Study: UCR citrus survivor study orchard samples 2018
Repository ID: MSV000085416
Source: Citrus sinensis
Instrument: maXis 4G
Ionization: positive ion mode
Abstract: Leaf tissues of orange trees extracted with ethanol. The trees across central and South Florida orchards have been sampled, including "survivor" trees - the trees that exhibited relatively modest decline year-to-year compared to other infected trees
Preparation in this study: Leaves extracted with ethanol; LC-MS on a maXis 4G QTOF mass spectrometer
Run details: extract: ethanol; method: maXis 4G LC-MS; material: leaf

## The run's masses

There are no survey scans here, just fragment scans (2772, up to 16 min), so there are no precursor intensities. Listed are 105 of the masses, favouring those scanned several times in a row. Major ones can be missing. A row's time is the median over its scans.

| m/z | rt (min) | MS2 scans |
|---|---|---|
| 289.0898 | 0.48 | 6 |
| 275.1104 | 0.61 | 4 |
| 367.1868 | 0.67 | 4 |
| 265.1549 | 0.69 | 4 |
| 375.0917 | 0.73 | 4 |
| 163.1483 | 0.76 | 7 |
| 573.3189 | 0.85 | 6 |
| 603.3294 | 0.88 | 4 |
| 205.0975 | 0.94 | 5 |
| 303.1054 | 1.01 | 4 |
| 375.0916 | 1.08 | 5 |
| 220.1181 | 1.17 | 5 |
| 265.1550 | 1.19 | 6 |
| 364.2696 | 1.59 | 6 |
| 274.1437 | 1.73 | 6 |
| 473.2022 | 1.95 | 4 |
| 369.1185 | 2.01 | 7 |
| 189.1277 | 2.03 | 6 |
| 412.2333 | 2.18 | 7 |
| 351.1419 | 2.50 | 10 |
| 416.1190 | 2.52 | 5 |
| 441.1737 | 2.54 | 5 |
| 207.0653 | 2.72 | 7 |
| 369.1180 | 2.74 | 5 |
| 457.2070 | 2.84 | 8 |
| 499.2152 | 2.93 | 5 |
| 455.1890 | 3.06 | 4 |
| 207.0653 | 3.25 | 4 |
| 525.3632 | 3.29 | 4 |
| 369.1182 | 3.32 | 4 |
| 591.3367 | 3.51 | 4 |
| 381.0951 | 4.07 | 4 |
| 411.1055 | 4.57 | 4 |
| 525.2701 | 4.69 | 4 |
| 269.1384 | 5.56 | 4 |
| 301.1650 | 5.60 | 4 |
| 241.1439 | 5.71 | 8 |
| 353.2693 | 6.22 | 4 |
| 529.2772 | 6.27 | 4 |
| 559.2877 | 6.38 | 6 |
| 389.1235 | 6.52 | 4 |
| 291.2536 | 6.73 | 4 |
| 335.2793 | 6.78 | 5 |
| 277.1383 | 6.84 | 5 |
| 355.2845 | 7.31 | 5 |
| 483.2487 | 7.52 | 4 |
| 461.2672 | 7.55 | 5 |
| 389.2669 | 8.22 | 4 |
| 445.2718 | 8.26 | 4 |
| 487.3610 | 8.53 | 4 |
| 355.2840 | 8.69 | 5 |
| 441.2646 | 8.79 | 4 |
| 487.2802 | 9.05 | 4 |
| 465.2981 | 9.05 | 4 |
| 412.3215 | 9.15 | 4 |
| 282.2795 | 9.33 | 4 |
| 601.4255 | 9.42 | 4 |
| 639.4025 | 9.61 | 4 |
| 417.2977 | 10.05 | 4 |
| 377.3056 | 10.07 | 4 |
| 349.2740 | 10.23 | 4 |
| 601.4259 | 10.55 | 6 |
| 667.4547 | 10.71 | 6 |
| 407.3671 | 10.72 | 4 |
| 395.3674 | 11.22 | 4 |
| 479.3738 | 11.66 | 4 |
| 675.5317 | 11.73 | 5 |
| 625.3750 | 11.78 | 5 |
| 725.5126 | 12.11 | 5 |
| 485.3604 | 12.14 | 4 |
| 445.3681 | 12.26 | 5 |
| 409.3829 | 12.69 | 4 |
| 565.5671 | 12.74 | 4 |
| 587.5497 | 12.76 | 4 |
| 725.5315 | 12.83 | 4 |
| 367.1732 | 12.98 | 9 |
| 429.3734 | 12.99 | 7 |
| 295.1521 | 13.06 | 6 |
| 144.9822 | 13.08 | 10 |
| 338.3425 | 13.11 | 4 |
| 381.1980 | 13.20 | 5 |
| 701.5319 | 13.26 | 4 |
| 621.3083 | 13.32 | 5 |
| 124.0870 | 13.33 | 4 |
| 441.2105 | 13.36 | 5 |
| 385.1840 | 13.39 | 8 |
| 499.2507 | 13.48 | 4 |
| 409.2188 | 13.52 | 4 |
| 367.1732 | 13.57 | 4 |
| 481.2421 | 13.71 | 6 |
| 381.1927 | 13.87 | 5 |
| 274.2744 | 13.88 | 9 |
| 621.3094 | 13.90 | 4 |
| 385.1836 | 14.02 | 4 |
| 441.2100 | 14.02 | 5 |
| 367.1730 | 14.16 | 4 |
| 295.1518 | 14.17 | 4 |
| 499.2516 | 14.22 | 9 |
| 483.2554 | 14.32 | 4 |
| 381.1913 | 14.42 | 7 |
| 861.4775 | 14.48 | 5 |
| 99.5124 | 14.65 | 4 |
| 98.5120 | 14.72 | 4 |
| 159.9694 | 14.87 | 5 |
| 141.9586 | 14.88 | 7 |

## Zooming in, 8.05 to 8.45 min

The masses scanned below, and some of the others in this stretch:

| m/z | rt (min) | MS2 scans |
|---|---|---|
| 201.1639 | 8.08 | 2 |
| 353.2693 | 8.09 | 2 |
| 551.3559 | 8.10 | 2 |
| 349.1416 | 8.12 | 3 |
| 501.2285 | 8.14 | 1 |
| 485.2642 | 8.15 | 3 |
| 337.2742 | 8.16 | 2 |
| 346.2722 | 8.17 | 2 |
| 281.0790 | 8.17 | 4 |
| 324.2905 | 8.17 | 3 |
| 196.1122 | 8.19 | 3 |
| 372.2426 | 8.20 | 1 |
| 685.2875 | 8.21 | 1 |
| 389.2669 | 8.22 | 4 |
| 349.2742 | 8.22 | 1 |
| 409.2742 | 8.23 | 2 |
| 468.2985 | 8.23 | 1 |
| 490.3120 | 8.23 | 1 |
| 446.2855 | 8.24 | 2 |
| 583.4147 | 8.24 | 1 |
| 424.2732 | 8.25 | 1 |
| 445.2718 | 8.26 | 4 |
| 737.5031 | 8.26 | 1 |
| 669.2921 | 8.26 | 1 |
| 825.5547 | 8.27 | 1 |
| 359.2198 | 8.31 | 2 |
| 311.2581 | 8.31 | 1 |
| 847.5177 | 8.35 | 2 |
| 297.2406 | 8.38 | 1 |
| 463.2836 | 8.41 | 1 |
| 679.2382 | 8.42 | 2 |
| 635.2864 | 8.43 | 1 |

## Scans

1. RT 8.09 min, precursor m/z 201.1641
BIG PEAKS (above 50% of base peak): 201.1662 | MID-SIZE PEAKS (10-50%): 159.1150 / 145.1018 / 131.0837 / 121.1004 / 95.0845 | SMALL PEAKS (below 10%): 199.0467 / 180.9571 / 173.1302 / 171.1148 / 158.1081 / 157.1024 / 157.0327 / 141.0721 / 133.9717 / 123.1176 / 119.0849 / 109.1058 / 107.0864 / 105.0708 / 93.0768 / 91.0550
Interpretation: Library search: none. No formula scored well. Neutral losses: C4H8 to 145.1018, C6H6 to 123.1176. Fragments with one fitting formula: 119.0849 C9H11+.

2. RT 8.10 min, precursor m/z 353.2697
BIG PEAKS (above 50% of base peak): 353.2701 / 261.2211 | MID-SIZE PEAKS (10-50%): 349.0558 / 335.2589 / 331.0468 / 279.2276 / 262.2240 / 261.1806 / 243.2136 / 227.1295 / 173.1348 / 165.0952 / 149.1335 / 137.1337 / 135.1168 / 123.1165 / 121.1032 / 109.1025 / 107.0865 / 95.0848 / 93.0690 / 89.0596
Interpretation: Likely the lipid MG 18:3 (C21H36O4, [M+H]+).

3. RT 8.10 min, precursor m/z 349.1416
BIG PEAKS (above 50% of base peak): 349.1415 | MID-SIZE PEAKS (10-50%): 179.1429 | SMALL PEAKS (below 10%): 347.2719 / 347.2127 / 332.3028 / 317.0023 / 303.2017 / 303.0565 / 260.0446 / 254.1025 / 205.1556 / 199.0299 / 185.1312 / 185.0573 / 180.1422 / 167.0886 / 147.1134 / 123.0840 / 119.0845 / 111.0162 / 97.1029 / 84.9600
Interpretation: Tentative composition C20H22NaO4+. A better scan would help confirm this.

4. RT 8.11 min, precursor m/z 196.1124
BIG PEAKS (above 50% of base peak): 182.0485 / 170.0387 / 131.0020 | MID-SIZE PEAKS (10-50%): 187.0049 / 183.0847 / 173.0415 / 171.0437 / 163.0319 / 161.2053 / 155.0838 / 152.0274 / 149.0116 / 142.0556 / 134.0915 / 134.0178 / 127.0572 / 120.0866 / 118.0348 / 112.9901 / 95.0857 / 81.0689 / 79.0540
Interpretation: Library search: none. No formula scored well.

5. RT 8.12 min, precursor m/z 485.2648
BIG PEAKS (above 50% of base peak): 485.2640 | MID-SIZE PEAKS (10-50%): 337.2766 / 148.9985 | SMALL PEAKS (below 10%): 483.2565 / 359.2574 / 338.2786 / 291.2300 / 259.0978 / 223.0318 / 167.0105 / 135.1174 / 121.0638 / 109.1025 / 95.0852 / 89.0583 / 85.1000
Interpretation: Tentative composition C23H43NaO7P+. A better scan would help confirm this.

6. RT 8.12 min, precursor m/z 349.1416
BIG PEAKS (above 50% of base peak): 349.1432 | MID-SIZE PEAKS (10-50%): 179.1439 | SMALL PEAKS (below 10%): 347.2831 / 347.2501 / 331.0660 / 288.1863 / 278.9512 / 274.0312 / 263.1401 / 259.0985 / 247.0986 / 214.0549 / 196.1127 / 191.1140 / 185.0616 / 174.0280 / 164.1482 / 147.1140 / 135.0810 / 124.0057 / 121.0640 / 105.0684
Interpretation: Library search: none. No formula scored well. Neutral losses: C3H2O3 to 263.1401.

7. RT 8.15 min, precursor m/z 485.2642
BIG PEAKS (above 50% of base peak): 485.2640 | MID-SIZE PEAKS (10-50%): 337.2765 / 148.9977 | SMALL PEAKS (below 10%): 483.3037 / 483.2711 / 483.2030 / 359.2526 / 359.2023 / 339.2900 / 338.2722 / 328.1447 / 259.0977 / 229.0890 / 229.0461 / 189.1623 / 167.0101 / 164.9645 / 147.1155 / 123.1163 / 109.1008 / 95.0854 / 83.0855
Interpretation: Tentatively CCCCCC=CCC=CCCCCCCCC(=O)OCC(O)COP(=O)(O)OCC or a related isomer (C23H43O7P, [M+Na]+). Class: Glycerophospholipids.
Annotated peaks: 485.2640 precursor | 339.2900 C21H39O3+ | 148.9977 C2H7NaO4P+ | 123.1163 C9H15+ | 109.1008 C8H13+ | 95.0854 C7H11+ | 83.0855 C6H11+
Possible structures for C23H43O7P [M+Na]+ (probability): CCCCCC=CCC=CCCCCCCCC(=O)OCC(O)COP(=O)(O)OCC (0.34) | CCCCCC=CCC=CCCCCCCCC(=O)OCC(O)COP(=O)(OC)OC (in silico) (0.07) | none of these (0.59)

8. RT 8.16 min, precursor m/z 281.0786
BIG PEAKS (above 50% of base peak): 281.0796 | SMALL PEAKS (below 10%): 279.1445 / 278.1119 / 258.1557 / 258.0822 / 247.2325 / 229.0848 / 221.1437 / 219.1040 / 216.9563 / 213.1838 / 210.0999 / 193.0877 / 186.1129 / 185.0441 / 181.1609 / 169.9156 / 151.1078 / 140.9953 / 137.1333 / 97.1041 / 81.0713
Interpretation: Tentative composition C15H14NaO4+. A better scan would help confirm this.

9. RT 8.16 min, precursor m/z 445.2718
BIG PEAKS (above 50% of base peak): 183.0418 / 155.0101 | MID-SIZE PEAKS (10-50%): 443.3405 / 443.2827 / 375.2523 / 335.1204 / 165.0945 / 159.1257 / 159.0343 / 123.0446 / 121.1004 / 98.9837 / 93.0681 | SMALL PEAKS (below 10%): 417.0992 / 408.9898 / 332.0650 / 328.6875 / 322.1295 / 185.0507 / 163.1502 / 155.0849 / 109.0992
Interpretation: Tentative composition C22H41N2O5S+. A better scan would help confirm this.

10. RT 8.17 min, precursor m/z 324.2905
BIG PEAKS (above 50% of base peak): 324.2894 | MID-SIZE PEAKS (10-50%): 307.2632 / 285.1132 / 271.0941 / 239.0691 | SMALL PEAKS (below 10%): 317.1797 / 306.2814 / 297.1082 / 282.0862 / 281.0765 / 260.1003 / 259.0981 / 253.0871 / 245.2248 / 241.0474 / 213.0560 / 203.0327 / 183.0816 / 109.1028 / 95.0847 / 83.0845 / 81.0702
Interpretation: Composition C20H38NO2+; not identified further.

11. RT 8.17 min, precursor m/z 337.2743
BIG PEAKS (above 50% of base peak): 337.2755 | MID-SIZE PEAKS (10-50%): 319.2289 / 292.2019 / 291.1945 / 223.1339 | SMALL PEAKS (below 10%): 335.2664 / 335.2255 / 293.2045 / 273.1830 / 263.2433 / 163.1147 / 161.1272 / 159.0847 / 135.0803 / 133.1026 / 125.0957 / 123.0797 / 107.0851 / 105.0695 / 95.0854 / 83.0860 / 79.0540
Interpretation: Composition C21H37O3+; not identified further. A better scan would help confirm this.

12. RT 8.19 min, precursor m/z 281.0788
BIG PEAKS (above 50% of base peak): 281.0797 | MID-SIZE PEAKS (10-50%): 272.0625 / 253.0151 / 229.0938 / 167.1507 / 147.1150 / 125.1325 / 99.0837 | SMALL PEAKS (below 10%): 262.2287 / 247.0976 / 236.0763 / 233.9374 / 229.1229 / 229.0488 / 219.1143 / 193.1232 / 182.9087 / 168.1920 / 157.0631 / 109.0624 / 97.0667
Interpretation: Tentative composition C15H14NaO4+. A better scan would help confirm this.

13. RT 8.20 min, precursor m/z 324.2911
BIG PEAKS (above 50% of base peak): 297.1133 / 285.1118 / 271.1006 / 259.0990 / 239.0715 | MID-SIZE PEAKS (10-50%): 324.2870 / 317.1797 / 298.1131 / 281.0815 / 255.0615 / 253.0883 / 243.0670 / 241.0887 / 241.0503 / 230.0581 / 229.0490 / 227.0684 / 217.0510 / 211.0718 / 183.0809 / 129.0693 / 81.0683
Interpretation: Composition C20H38NO2+; not identified further. A better scan would help confirm this. Much of the strong signal is not assigned to this ion.

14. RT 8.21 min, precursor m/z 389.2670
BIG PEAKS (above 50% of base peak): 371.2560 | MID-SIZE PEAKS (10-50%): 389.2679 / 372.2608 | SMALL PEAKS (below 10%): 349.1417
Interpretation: Ion C22H38NaO4+, likely [M+Na]+ of C22H38O4; structure open.
Annotated peaks: 389.2679 precursor | 371.2560 C22H36NaO3+

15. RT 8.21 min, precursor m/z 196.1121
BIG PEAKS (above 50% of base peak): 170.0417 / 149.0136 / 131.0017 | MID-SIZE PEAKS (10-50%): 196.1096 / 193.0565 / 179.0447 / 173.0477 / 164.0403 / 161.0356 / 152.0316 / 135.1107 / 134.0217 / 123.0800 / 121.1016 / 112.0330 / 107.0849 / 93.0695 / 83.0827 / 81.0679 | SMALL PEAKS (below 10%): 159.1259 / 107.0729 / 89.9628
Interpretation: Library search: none. No formula scored well.

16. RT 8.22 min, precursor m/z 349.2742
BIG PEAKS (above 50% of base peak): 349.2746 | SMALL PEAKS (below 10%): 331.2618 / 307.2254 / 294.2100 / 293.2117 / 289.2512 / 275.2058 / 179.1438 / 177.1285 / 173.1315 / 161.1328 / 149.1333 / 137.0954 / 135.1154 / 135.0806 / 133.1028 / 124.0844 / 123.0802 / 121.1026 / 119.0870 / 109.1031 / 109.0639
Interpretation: Composition C22H37O3+; not identified further.
Annotated peaks: 349.2746 precursor | 331.2618 C22H35O2+ | 293.2117 C18H29O3+ | 179.1438 C12H19O+ | 173.1315 C13H17+ | 161.1328 C12H17+ | 149.1333 C11H17+ | 137.0954 C9H13O+ | 135.0806 C9H11O+ | 123.0802 C8H11O+ | 109.0639 C7H9O+
Possible structures for C22H36O3 [M+H]+ (probability): CCCC=Cc1oc(CCCCCCCCCCC(=O)O)c(C)c1C (0.16) | none of these (0.84)

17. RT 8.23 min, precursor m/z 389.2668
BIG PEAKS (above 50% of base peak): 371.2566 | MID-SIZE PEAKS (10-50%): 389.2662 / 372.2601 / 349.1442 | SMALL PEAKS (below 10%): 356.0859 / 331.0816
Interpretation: Ion C22H38NaO4+, likely [M+Na]+ of C22H38O4; structure open.
Annotated peaks: 389.2662 precursor | 371.2566 C22H36NaO3+

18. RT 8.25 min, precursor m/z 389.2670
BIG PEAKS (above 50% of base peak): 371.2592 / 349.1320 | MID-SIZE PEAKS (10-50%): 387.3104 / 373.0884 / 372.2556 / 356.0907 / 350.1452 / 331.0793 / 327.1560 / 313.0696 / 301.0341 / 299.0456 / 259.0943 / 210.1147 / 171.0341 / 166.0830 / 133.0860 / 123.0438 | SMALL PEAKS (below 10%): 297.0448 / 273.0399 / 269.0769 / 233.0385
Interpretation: Tentative composition C24H37O4+. A better scan would help confirm this. Much of the strong signal is not assigned to this ion.

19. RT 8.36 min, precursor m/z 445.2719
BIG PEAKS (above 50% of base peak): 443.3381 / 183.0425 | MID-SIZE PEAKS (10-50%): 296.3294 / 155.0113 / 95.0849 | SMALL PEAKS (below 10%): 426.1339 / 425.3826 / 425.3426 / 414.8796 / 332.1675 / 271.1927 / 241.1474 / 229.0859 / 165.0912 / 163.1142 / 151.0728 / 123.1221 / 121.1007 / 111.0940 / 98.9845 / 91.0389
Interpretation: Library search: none. No formula scored well. Fragments with one fitting formula: 165.0912 C10H13O2+, 95.0849 C7H11+.

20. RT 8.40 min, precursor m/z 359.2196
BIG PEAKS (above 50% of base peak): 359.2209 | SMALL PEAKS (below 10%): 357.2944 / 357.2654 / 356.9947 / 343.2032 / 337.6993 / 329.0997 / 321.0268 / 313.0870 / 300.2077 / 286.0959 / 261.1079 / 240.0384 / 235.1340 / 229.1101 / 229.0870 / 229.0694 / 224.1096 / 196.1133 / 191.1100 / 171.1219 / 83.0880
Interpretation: Tentative composition C20H32NaO4+.

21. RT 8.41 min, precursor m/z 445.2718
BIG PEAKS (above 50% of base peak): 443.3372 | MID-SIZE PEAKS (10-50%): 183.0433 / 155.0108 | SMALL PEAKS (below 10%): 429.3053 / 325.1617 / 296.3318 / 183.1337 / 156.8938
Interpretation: Tentative composition C23H42O6P+. Another ion of the same compound would help confirm this. Much of the strong signal is not assigned to this ion.

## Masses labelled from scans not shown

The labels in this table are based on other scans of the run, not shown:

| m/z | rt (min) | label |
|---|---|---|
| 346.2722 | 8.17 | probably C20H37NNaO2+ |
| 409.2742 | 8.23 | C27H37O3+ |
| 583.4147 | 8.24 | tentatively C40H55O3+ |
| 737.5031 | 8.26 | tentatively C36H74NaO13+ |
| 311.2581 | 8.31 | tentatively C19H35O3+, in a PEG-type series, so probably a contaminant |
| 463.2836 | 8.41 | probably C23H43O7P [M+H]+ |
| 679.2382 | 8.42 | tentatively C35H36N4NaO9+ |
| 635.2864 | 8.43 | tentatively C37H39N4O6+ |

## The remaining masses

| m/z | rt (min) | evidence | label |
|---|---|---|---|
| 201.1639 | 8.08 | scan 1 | unknown |
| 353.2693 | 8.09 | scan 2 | likely MG 18:3, C21H36O4 [M+H]+ |
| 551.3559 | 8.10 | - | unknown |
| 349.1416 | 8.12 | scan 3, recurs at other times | tentatively C20H22NaO4+ (perhaps background, or a peak's tail) |
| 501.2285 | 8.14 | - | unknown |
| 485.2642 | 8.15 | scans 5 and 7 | tentatively CCCCCC=CCC=CCCCCCCCC(=O)OCC(O)COP(=O)(O)OCC or an isomer, C23H43O7P [M+Na]+ |
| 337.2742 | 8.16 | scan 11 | probably C21H37O3+ |
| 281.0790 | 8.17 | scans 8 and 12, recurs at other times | tentatively C15H14NaO4+ (perhaps background, or a peak's tail) |
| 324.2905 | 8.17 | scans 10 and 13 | probably C20H38NO2+ |
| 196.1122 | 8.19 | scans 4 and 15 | unknown |
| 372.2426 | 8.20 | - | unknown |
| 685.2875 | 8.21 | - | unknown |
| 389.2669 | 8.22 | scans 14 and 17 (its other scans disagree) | probably C22H38O4 [M+Na]+ |
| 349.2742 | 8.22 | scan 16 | C22H37O3+ |
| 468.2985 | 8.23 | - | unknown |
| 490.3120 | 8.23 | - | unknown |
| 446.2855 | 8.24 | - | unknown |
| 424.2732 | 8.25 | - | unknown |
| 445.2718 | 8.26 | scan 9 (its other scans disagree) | tentatively C22H41N2O5S+ |
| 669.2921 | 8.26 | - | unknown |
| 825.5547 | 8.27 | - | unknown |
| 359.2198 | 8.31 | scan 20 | tentatively C20H32NaO4+ |
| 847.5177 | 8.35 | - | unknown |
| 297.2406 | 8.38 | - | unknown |